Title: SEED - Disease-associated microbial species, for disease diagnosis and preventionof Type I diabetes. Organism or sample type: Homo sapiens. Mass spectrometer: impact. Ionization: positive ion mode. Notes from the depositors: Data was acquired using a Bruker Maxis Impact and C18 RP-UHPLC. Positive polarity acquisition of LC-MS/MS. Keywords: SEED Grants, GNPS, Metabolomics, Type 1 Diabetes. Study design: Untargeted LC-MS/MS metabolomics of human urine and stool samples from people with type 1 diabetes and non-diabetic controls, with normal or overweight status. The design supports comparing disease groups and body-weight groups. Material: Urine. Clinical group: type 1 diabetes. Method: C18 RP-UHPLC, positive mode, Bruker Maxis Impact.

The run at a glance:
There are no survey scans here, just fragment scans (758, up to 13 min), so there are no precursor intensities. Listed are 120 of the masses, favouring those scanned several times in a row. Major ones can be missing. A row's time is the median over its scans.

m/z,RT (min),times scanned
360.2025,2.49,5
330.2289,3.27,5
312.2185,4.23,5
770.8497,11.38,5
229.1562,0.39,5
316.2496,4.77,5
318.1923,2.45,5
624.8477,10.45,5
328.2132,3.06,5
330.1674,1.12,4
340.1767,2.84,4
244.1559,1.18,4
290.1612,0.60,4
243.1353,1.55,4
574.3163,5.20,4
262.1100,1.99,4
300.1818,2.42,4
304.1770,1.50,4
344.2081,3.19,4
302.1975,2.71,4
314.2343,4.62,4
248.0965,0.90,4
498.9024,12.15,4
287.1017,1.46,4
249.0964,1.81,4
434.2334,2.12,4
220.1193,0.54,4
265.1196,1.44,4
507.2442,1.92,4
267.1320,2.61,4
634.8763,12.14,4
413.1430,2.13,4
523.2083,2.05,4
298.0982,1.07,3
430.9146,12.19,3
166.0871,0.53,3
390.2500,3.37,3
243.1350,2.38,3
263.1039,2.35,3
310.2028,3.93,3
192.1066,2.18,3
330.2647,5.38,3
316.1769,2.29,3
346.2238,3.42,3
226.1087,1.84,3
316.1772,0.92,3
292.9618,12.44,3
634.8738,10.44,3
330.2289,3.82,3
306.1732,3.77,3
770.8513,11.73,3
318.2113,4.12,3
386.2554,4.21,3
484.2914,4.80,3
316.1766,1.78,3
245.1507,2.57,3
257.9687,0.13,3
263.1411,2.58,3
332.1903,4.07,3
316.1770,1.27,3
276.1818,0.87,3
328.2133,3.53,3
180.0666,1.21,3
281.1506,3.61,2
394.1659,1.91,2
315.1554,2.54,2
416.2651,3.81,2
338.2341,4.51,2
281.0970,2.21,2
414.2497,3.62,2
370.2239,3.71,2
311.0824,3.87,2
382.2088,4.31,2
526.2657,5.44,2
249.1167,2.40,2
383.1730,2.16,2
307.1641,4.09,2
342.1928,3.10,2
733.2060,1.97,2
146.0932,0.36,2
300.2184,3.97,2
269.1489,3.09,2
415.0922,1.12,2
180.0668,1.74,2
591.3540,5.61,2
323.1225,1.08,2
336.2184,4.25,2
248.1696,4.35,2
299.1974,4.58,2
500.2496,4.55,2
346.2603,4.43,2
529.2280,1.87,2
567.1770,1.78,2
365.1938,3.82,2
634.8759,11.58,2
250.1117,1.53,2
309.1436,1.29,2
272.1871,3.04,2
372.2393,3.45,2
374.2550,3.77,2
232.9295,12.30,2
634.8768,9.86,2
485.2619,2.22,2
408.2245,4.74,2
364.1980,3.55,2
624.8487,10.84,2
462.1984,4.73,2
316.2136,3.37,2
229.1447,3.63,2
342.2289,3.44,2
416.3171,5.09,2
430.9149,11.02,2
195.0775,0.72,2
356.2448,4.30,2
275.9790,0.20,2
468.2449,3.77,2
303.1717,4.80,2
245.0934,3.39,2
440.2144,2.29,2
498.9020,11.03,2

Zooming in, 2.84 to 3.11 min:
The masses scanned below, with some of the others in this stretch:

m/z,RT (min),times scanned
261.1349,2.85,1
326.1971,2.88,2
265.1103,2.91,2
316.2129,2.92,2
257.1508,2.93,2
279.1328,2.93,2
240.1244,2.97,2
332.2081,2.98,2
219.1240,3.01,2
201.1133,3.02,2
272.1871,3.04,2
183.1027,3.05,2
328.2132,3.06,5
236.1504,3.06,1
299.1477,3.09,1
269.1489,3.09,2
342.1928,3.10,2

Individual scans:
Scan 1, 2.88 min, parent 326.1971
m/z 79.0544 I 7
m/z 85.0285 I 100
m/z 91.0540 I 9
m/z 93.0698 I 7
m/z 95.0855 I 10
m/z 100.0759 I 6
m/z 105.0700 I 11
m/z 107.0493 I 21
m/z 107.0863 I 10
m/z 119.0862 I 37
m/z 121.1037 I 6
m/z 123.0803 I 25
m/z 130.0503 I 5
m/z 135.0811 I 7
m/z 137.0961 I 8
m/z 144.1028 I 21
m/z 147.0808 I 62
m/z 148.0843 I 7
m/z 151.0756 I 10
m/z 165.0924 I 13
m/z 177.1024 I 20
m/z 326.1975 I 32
acylcarnitine; CAR 10:3;O; C17H27NO5; [M+H]+. Only the carbons, unsaturation and extra oxygens of the chain are known.
Peaks: 79.0544 C6H7+; 85.0285 C4H5O2+; 91.0540 C7H7+; 93.0698 C7H9+; 95.0855 C7H11+; 100.0759 C5H10NO+; 105.0700 C8H9+; 107.0493 C7H7O+; 107.0863 C8H11+; 119.0862 C9H11+; 123.0803 C8H11O+; 130.0503 C5H8NO3+; 135.0811 C9H11O+; 137.0961 C9H13O+; 144.1028 C7H14NO2+; 147.0808 C10H11O+; 151.0756 C9H11O2+; 165.0924 C10H13O2+; 326.1975 precursor

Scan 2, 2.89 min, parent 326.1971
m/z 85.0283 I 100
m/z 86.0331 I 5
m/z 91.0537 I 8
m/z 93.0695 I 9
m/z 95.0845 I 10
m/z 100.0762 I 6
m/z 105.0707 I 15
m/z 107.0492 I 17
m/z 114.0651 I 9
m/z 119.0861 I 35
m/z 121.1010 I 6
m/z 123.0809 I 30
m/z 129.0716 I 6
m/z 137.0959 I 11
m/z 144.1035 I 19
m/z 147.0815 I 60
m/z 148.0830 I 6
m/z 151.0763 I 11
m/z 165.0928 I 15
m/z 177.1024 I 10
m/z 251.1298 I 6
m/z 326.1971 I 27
[M+H]+ of CAR 10:3;O, C17H27NO5 (rule-based lipid annotation). The places of the oxygens and of any double bond are not determined.
Peaks: 85.0283 C4H5O2+; 91.0537 C7H7+; 93.0695 C7H9+; 100.0762 C5H10NO+; 105.0707 C8H9+; 107.0492 C7H7O+; 119.0861 C9H11+; 121.1010 C9H13+; 123.0809 C8H11O+; 137.0959 C9H13O+; 147.0815 C10H11O+; 151.0763 C9H11O2+; 251.1298 C14H19O4+; 326.1971 precursor

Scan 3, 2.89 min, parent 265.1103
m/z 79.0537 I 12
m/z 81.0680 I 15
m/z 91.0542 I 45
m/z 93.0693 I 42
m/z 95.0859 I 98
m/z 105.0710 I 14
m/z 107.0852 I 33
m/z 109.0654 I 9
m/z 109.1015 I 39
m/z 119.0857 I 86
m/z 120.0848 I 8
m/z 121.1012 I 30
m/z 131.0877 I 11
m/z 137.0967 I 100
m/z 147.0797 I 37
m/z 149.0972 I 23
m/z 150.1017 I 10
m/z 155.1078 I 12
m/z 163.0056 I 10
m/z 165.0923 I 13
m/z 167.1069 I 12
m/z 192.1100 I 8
Low-mass fragments fit 165.0923 C10H13O2+, 155.1078 C9H15O2+, 149.0972 C10H13O+, 137.0967 C9H13O+, 121.1012 C9H13+, 119.0857 C9H11+, 109.1015 C8H13+, 109.0654 C7H9O+, 107.0852 C8H11+, 105.0710 C8H9+, 95.0859 C7H11+, 91.0542 C7H7+, 79.0537 C6H7+. Commonly read as 91.0542 (benzyl or tropylium), though other structures fit. Tentative formulas, best first: C15H13N4O+, score 0.15. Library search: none.

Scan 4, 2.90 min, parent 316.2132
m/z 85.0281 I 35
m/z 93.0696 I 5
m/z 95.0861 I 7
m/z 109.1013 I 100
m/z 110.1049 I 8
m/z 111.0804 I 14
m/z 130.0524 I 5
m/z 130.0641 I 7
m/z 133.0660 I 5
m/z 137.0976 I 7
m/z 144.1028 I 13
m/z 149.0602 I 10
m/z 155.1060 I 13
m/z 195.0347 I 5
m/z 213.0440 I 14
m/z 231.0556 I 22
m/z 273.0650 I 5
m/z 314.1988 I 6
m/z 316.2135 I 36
Tentatively the lipid CAR 9:1;O (C16H29NO5, [M+H]+). (p = 0.55).
Peaks: 85.0281 C4H5O2+; 93.0696 C7H9+; 95.0861 C7H11+; 109.1013 C8H13+; 111.0804 C7H11O+; 133.0660 C9H9O+; 144.1028 C7H14NO2+; 149.0602 C9H9O2+; 316.2135 precursor

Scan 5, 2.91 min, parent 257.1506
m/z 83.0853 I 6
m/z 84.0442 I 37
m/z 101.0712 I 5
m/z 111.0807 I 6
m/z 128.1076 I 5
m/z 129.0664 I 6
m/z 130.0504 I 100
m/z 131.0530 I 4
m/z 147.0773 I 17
Ion C12H21N2O4+, likely [M+H]+ of C12H20N2O4; structure open. (p = 0.73). Class: Carboxylic acids and derivatives.
Peaks: 83.0853 C6H11+; 84.0442 C4H6NO+; 101.0712 C4H9N2O+; 111.0807 C7H11O+; 128.1076 C7H14NO+; 129.0664 C5H9N2O2+; 130.0504 C5H8NO3+; 147.0773 C5H11N2O3+
Structure candidates for C12H20N2O4 [M+H]+, most likely first: 17% N(2)-[(2E)-3-methylhex-2-enoyl]-glutamine, CCCC(C)=CC(=O)NC(CCC(N)=O)C(=O)O; 6% 5-amino-2-(hept-2-enoylamino)-5-oxopentanoic acid, CCCCC=CC(=O)NC(CCC(N)=O)C(=O)O (in silico); 77% something else

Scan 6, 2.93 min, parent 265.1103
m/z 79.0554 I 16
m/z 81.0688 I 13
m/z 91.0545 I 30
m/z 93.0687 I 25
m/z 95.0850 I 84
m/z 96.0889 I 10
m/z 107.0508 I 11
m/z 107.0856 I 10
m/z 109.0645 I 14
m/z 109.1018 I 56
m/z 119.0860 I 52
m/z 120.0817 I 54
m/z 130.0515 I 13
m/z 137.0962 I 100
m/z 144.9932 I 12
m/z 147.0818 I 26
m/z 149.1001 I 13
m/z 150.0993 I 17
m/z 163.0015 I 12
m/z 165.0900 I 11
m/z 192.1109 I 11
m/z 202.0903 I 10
Low-mass fragments fit 120.0817 C8H10N+, 119.0860 C9H11+, 109.1018 C8H13+, 107.0856 C8H11+, 91.0545 C7H7+. Commonly read as 120.0817 (phenylalanine immonium), 91.0545 (benzyl or tropylium), though other structures fit. Formula: undetermined. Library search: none.

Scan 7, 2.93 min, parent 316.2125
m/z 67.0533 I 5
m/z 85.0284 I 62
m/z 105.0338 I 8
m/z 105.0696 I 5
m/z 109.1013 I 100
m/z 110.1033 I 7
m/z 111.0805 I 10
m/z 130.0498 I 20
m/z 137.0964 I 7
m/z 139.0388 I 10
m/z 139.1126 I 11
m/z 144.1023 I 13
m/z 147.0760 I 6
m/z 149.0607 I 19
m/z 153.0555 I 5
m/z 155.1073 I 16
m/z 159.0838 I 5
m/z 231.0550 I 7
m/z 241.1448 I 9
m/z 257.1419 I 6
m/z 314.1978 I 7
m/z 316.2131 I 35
Level 3: CAR 9:1;O | C16H29NO5 | [M+H]+.
Peaks: 85.0284 C4H5O2+; 105.0338 C7H5O+; 105.0696 C8H9+; 109.1013 C8H13+; 111.0805 C7H11O+; 130.0498 C5H8NO3+; 137.0964 C9H13O+; 139.0388 C7H7O3+; 139.1126 C9H15O+; 144.1023 C7H14NO2+; 149.0607 C9H9O2+; 153.0555 C8H9O3+; 155.1073 C9H15O2+; 241.1448 C13H21O4+; 316.2131 precursor

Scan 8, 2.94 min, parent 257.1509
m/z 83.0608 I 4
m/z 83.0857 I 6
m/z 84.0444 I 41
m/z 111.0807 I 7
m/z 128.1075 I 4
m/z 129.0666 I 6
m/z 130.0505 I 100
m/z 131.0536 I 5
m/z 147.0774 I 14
Ion C12H21N2O4+, likely [M+H]+ of C12H20N2O4; structure open. (p = 0.73). Class: Carboxylic acids and derivatives.
Peaks: 83.0608 C4H7N2+; 83.0857 C6H11+; 84.0444 C4H6NO+; 111.0807 C7H11O+; 128.1075 C7H14NO+; 129.0666 C5H9N2O2+; 130.0505 C5H8NO3+; 147.0774 C5H11N2O3+
Structure candidates for C12H20N2O4 [M+H]+, most likely first: 17% N(2)-[(2E)-3-methylhex-2-enoyl]-glutamine, CCCC(C)=CC(=O)NC(CCC(N)=O)C(=O)O; 6% 5-amino-2-(hept-2-enoylamino)-5-oxopentanoic acid, CCCCC=CC(=O)NC(CCC(N)=O)C(=O)O (in silico); 77% something else

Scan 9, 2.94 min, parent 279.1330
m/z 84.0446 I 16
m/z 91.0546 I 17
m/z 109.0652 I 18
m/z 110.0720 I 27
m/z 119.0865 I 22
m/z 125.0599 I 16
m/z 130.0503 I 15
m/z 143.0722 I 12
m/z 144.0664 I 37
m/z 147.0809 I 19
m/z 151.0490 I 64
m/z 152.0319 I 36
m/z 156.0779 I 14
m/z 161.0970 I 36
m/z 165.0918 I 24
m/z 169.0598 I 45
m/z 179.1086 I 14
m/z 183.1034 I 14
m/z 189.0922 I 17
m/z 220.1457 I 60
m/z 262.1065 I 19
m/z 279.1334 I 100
Elutes with scan 5, and together they fit one molecule, C12H20N2O4, as [M+H]+ there and [M+Na]+ here. The ion is then C12H20N2NaO4+.
Peaks: 84.0446 C4H6NO+; 91.0546 C7H7+; 109.0652 C7H9O+; 119.0865 C9H11+; 125.0599 C7H9O2+; 130.0503 C5H8NO3+; 144.0664 C6H10NO3+; 147.0809 C10H11O+; 151.0490 C5H8N2NaO2+; 152.0319 C5H7NNaO3+; 161.0970 C11H13O+; 165.0918 C10H13O2+; 169.0598 C5H10N2NaO3+; 189.0922 C12H13O2+; 262.1065 C12H17NNaO4+; 279.1334 precursor
Structure candidates for C12H20N2O4 [M+Na]+, most likely first: 11% C=CCCCCC(=O)NC(CCC(N)=O)C(=O)O (in silico); 10% N(2)-[(2E)-3-methylhex-2-enoyl]-glutamine, CCCC(C)=CC(=O)NC(CCC(N)=O)C(=O)O; 79% something else

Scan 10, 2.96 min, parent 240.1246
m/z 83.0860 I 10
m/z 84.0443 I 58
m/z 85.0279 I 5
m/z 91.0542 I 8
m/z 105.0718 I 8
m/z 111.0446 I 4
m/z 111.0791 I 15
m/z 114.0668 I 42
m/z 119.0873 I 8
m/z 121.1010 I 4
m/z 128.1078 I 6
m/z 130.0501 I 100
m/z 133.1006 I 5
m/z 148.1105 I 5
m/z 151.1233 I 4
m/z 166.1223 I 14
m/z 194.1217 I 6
Ion formula C12H18NO4+; adduct and structure open. (p = 1.00). Class: Carboxylic acids and derivatives.
Peaks: 83.0860 C6H11+; 84.0443 C4H6NO+; 85.0279 C4H5O2+; 91.0542 C7H7+; 111.0446 C6H7O2+; 121.1010 C9H13+; 128.1078 C7H14NO+; 130.0501 C5H8NO3+; 166.1223 C10H16NO+
Structure candidates for C12H19NO5 [M+H-H2O]+, most likely first: 33% 2-[[(E)-hept-2-enoyl]amino]pentanedioic acid, CCCCC=CC(=O)NC(CCC(=O)O)C(=O)O; 67% something else

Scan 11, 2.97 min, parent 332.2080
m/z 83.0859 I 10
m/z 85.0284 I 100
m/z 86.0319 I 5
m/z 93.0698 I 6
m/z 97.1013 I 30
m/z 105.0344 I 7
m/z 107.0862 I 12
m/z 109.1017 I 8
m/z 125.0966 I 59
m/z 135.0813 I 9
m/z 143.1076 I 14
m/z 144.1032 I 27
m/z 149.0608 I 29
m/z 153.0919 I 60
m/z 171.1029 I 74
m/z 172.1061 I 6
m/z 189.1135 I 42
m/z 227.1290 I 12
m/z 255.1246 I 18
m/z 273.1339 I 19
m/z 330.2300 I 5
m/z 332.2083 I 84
Lipid: CAR 9:1;O2 (C16H29NO6, [M+H]+).
Peaks: 83.0859 C6H11+; 85.0284 C4H5O2+; 93.0698 C7H9+; 97.1013 C7H13+; 105.0344 C7H5O+; 107.0862 C8H11+; 109.1017 C8H13+; 125.0966 C8H13O+; 135.0813 C9H11O+; 143.1076 C8H15O2+; 144.1032 C7H14NO2+; 149.0608 C9H9O2+; 153.0919 C9H13O2+; 171.1029 C9H15O3+; 189.1135 C9H17O4+; 227.1290 C12H19O4+; 255.1246 C13H19O5+; 273.1339 C13H21O6+; 332.2083 precursor

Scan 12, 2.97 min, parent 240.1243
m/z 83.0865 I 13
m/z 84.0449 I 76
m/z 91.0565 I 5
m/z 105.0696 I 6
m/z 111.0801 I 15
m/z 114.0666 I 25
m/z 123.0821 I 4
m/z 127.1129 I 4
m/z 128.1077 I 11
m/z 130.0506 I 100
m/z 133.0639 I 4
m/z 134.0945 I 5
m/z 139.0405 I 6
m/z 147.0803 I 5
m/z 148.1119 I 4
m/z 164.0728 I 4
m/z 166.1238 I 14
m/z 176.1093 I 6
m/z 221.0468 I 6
Ion formula C12H18NO4+; adduct and structure open. (p = 1.00). Class: Carboxylic acids and derivatives.
Peaks: 83.0865 C6H11+; 84.0449 C4H6NO+; 105.0696 C8H9+; 111.0801 C7H11O+; 127.1129 C8H15O+; 128.1077 C7H14NO+; 130.0506 C5H8NO3+; 147.0803 C10H11O+; 148.1119 C10H14N+; 166.1238 C10H16NO+

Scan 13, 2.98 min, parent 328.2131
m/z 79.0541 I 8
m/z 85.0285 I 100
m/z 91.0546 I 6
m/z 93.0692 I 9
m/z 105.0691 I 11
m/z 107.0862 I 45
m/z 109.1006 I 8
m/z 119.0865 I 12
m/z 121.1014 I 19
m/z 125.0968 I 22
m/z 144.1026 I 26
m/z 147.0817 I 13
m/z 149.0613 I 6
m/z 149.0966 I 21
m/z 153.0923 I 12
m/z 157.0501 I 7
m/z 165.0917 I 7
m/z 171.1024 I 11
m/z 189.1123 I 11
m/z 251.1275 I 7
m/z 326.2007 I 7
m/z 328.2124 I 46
Fragments are those of a acylcarnitine. Mass fits CAR 10:2;O, C17H29NO5, as [M+H]+.
Peaks: 79.0541 C6H7+; 85.0285 C4H5O2+; 91.0546 C7H7+; 107.0862 C8H11+; 109.1006 C8H13+; 119.0865 C9H11+; 121.1014 C9H13+; 125.0968 C8H13O+; 144.1026 C7H14NO2+; 147.0817 C10H11O+; 149.0966 C10H13O+; 153.0923 C9H13O2+; 157.0501 C7H9O4+; 165.0917 C10H13O2+; 171.1024 C9H15O3+; 189.1123 C9H17O4+; 251.1275 C14H19O4+; 328.2124 precursor

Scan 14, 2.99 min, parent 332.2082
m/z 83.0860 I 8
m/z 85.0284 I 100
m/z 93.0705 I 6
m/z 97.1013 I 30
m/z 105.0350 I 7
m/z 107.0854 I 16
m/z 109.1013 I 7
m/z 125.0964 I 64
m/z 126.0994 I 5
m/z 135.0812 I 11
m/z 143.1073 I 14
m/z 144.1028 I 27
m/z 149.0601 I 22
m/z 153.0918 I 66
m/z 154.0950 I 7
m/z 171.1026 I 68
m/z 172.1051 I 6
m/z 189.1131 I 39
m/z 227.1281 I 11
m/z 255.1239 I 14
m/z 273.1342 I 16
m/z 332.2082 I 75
acylcarnitine; CAR 9:1;O2; C16H29NO6; [M+H]+.
Peaks: 83.0860 C6H11+; 85.0284 C4H5O2+; 93.0705 C7H9+; 97.1013 C7H13+; 107.0854 C8H11+; 109.1013 C8H13+; 125.0964 C8H13O+; 135.0812 C9H11O+; 143.1073 C8H15O2+; 144.1028 C7H14NO2+; 149.0601 C9H9O2+; 153.0918 C9H13O2+; 171.1026 C9H15O3+; 189.1131 C9H17O4+; 227.1281 C12H19O4+; 255.1239 C13H19O5+; 273.1342 C13H21O6+; 332.2082 precursor

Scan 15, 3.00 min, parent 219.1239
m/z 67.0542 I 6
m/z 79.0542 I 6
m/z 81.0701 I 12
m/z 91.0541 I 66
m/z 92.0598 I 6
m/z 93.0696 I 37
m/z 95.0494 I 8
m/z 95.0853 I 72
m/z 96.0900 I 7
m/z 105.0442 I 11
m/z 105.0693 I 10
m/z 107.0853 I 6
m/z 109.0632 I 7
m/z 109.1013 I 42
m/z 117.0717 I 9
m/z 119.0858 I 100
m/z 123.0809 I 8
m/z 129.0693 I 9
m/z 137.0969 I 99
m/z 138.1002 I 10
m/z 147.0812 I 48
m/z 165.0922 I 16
Ion C10H19O5+, likely [M+H]+ of C10H18O5; structure open. (p = 0.99).
Peaks: 67.0542 C5H7+; 79.0542 C6H7+; 81.0701 C6H9+; 91.0541 C7H7+; 93.0696 C7H9+; 95.0494 C6H7O+; 95.0853 C7H11+; 105.0693 C8H9+; 107.0853 C8H11+; 109.1013 C8H13+; 119.0858 C9H11+; 123.0809 C8H11O+; 129.0693 C10H9+; 137.0969 C9H13O+; 147.0812 C10H11O+; 165.0922 C10H13O2+
Structure candidates for C10H18O5 [M+H]+, most likely first: 7% 5-Hydroxysebacate, O=C(O)CCCCC(O)CCCC(=O)O; 4% Hydroxysebacic acid, O=C(O)CCCCCCC(O)CC(=O)O; 89% something else

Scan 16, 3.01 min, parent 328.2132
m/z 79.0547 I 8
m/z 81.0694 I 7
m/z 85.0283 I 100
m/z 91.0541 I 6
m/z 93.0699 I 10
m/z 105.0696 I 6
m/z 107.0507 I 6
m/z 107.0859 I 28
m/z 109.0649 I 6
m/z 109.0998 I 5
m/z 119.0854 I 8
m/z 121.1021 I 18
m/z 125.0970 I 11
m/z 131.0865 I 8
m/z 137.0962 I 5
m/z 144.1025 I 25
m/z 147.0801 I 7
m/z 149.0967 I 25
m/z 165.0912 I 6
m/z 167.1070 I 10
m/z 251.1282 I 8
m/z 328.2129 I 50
Fragments are those of a acylcarnitine. Mass fits CAR 10:2;O, C17H29NO5, as [M+H]+.
Peaks: 79.0547 C6H7+; 81.0694 C6H9+; 85.0283 C4H5O2+; 91.0541 C7H7+; 93.0699 C7H9+; 105.0696 C8H9+; 107.0859 C8H11+; 109.0649 C7H9O+; 119.0854 C9H11+; 121.1021 C9H13+; 125.0970 C8H13O+; 131.0865 C10H11+; 137.0962 C9H13O+; 144.1025 C7H14NO2+; 147.0801 C10H11O+; 149.0967 C10H13O+; 165.0912 C10H13O2+; 167.1070 C10H15O2+; 251.1282 C14H19O4+; 328.2129 precursor

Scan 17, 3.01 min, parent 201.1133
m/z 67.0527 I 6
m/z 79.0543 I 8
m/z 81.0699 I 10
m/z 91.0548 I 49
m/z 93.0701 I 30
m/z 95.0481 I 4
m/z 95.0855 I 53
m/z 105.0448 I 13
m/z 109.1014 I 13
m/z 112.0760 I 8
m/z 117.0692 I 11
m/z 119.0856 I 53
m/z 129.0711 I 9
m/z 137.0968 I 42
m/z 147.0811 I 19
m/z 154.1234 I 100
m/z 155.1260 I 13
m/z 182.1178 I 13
Comes out with scan 15, and together they fit one molecule, C10H18O5, as [M+H]+ there and [M+H-H2O]+ here. That would make the ion C10H17O4+.
Peaks: 79.0543 C6H7+; 81.0699 C6H9+; 91.0548 C7H7+; 93.0701 C7H9+; 95.0855 C7H11+; 109.1014 C8H13+; 119.0856 C9H11+; 129.0711 C10H9+; 137.0968 C9H13O+; 147.0811 C10H11O+

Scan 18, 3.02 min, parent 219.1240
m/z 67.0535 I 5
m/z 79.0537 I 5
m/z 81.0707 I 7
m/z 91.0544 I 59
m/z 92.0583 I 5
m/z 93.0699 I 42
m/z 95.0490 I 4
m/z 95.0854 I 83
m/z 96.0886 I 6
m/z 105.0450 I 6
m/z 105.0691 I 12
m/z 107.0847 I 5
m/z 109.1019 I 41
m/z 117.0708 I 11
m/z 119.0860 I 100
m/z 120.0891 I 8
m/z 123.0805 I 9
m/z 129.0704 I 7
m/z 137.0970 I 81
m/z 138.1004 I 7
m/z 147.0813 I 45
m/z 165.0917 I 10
Ion C10H19O5+, likely [M+H]+ of C10H18O5; structure open. (p = 0.99).
Peaks: 67.0535 C5H7+; 79.0537 C6H7+; 81.0707 C6H9+; 91.0544 C7H7+; 93.0699 C7H9+; 95.0490 C6H7O+; 95.0854 C7H11+; 109.1019 C8H13+; 117.0708 C9H9+; 119.0860 C9H11+; 123.0805 C8H11O+; 129.0704 C10H9+; 137.0970 C9H13O+; 147.0813 C10H11O+; 165.0917 C10H13O2+
Structure candidates for C10H18O5 [M+H]+, most likely first: 7% 5-Hydroxysebacate, O=C(O)CCCCC(O)CCCC(=O)O; 4% Hydroxysebacic acid, O=C(O)CCCCCCC(O)CC(=O)O; 89% something else

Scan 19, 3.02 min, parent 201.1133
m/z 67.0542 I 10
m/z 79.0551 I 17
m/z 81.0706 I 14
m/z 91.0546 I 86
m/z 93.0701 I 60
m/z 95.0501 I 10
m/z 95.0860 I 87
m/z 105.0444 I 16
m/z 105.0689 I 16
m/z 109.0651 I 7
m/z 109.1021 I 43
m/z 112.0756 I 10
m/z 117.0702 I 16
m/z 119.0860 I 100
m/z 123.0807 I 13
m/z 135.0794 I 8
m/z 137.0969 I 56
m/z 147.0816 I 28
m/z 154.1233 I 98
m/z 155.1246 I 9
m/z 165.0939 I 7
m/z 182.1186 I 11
Appears at about the same time as scan 15, and together they fit one molecule, C10H18O5, as [M+H]+ there and [M+H-H2O]+ here. That would make the ion C10H17O4+.
Peaks: 67.0542 C5H7+; 79.0551 C6H7+; 81.0706 C6H9+; 91.0546 C7H7+; 93.0701 C7H9+; 95.0501 C6H7O+; 95.0860 C7H11+; 109.0651 C7H9O+; 109.1021 C8H13+; 117.0702 C9H9+; 119.0860 C9H11+; 123.0807 C8H11O+; 137.0969 C9H13O+; 147.0816 C10H11O+

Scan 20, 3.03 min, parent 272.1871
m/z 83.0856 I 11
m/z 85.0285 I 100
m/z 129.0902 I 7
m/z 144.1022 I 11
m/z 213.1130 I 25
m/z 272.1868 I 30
CAR 7:1, C14H25NO4, [M+H]+; acylcarnitine by its class-specific fragments.
Peaks: 83.0856 C6H11+; 85.0285 C4H5O2+; 144.1022 C7H14NO2+; 213.1130 C11H17O4+; 272.1868 precursor

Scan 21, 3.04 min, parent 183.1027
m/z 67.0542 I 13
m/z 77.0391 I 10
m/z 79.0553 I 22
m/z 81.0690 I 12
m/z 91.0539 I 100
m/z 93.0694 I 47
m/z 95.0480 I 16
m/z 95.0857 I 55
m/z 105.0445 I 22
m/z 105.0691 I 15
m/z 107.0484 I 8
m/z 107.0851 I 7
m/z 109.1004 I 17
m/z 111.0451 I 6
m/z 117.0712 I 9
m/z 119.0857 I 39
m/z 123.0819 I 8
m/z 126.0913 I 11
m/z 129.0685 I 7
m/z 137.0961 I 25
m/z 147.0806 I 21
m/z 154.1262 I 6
Appears at about the same time as scan 15, and together they fit one molecule, C10H18O5, as [M+H]+ there and [M+H-2H2O]+ here. So this ion is probably C10H15O3+.
Peaks: 67.0542 C5H7+; 77.0391 C6H5+; 79.0553 C6H7+; 91.0539 C7H7+; 93.0694 C7H9+; 95.0857 C7H11+; 107.0851 C8H11+; 111.0451 C6H7O2+; 117.0712 C9H9+; 119.0857 C9H11+; 137.0961 C9H13O+; 147.0806 C10H11O+

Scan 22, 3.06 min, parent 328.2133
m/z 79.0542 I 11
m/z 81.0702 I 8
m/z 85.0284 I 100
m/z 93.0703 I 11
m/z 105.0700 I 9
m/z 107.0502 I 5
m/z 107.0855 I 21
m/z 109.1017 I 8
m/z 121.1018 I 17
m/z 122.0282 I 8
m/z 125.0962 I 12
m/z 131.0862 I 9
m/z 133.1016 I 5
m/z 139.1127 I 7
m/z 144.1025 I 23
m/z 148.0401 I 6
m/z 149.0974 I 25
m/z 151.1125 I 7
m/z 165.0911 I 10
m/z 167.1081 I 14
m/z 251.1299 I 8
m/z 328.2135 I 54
Lipid: CAR 10:2;O (C17H29NO5, [M+H]+). Only the carbons, unsaturation and extra oxygens of the chain are known.
Peaks: 79.0542 C6H7+; 81.0702 C6H9+; 85.0284 C4H5O2+; 93.0703 C7H9+; 105.0700 C8H9+; 107.0502 C7H7O+; 107.0855 C8H11+; 109.1017 C8H13+; 121.1018 C9H13+; 125.0962 C8H13O+; 131.0862 C10H11+; 133.1016 C10H13+; 139.1127 C9H15O+; 144.1025 C7H14NO2+; 148.0401 C8H6NO2+; 149.0974 C10H13O+; 151.1125 C10H15O+; 165.0911 C10H13O2+; 167.1081 C10H15O2+; 251.1299 C14H19O4+; 328.2135 precursor

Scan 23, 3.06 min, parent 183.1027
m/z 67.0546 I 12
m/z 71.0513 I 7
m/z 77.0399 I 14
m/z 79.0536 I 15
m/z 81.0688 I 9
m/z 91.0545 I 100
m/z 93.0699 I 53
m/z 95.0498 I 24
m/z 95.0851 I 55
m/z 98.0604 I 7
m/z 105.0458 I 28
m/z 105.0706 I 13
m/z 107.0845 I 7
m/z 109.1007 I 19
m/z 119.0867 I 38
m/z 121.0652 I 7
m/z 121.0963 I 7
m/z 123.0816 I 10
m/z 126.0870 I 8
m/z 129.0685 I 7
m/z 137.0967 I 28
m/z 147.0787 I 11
Appears at about the same time as scan 15, and together they fit one molecule, C10H18O5, as [M+H]+ there and [M+H-2H2O]+ here. The ion is then C10H15O3+.
Peaks: 67.0546 C5H7+; 79.0536 C6H7+; 91.0545 C7H7+; 93.0699 C7H9+; 95.0498 C6H7O+; 95.0851 C7H11+; 105.0706 C8H9+; 109.1007 C8H13+; 119.0867 C9H11+; 121.0652 C8H9O+; 123.0816 C8H11O+; 137.0967 C9H13O+

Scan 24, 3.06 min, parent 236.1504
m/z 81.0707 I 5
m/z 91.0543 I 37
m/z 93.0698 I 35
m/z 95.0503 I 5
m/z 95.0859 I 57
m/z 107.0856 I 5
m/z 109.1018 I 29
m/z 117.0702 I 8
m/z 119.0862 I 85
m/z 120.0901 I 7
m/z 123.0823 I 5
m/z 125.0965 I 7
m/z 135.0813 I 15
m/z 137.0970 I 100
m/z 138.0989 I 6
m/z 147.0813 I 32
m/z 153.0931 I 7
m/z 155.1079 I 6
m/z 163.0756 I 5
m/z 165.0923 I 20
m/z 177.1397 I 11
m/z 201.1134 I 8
Appears at about the same time as scan 15, and the two masses fit one molecule, C10H18O5, as [M+H]+ there and [M+NH4]+ here. That would make the ion C10H22NO5+.
Peaks: 81.0707 C6H9+; 91.0543 C7H7+; 93.0698 C7H9+; 95.0503 C6H7O+; 95.0859 C7H11+; 107.0856 C8H11+; 109.1018 C8H13+; 117.0702 C9H9+; 119.0862 C9H11+; 125.0965 C8H13O+; 135.0813 C9H11O+; 137.0970 C9H13O+; 147.0813 C10H11O+; 155.1079 C9H15O2+; 165.0923 C10H13O2+; 201.1134 C10H17O4+
Structure candidates for C10H18O5 [M+NH4]+, most likely first: 20% Hydroxysebacic acid, O=C(O)CCCCCCC(O)CC(=O)O; 4% 4-hydroxydecanedioic acid, O=C(O)CCCCCC(O)CCC(=O)O; 76% something else

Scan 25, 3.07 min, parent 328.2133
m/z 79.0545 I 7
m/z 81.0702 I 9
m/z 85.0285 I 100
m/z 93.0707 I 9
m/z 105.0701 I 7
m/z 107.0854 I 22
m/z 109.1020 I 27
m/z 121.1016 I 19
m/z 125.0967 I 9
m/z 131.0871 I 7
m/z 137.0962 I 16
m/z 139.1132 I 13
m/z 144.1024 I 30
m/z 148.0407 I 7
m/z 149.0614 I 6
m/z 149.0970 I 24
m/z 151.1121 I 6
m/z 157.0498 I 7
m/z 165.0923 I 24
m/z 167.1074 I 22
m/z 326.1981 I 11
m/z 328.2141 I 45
CAR 10:2;O, C17H29NO5, [M+H]+; acylcarnitine by its class-specific fragments.
Peaks: 79.0545 C6H7+; 81.0702 C6H9+; 85.0285 C4H5O2+; 93.0707 C7H9+; 105.0701 C8H9+; 107.0854 C8H11+; 109.1020 C8H13+; 121.1016 C9H13+; 125.0967 C8H13O+; 137.0962 C9H13O+; 139.1132 C9H15O+; 144.1024 C7H14NO2+; 148.0407 C8H6NO2+; 149.0970 C10H13O+; 151.1121 C10H15O+; 157.0498 C7H9O4+; 165.0923 C10H13O2+; 167.1074 C10H15O2+; 328.2141 precursor

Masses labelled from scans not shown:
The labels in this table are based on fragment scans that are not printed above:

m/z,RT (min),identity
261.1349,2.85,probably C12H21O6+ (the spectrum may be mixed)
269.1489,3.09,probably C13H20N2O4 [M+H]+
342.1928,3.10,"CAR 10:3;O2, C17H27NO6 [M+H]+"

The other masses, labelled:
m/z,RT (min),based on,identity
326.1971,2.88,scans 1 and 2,"CAR 10:3;O, C17H27NO5 [M+H]+"
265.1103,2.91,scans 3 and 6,not assigned
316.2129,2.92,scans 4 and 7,"CAR 9:1;O, C16H29NO5 [M+H]+"
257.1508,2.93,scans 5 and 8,probably C12H20N2O4 [M+H]+
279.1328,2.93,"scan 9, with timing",probably [M+Na]+ of the molecule that gives 257.1508 (C12H20N2O4)
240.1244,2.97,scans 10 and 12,C12H18NO4+
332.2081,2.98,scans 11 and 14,"CAR 9:1;O2, C16H29NO6 [M+H]+"
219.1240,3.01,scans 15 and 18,probably C10H18O5 [M+H]+
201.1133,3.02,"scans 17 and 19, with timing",probably [M+H-H2O]+ of the molecule that gives 219.1240 (C10H18O5)
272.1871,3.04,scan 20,"CAR 7:1, C14H25NO4 [M+H]+"
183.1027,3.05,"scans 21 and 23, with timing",probably [M+H-2H2O]+ of the molecule that gives 219.1240 (C10H18O5)
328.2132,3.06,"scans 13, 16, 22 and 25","CAR 10:2;O, C17H29NO5 [M+H]+"
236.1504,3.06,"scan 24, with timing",probably [M+NH4]+ of the molecule that gives 219.1240 (C10H18O5)
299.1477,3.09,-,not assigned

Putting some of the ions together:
- At 2.93 min, 2 masses probably come from one molecule, C12H20N2O4: 257.1508 [M+H]+ and 279.1328 [M+Na]+.
- At 3.01 min, 4 masses probably come from one molecule, C10H18O5: 219.1240 [M+H]+, 236.1504 [M+NH4]+, 201.1133 [M+H-H2O]+ and 183.1027 [M+H-2H2O]+.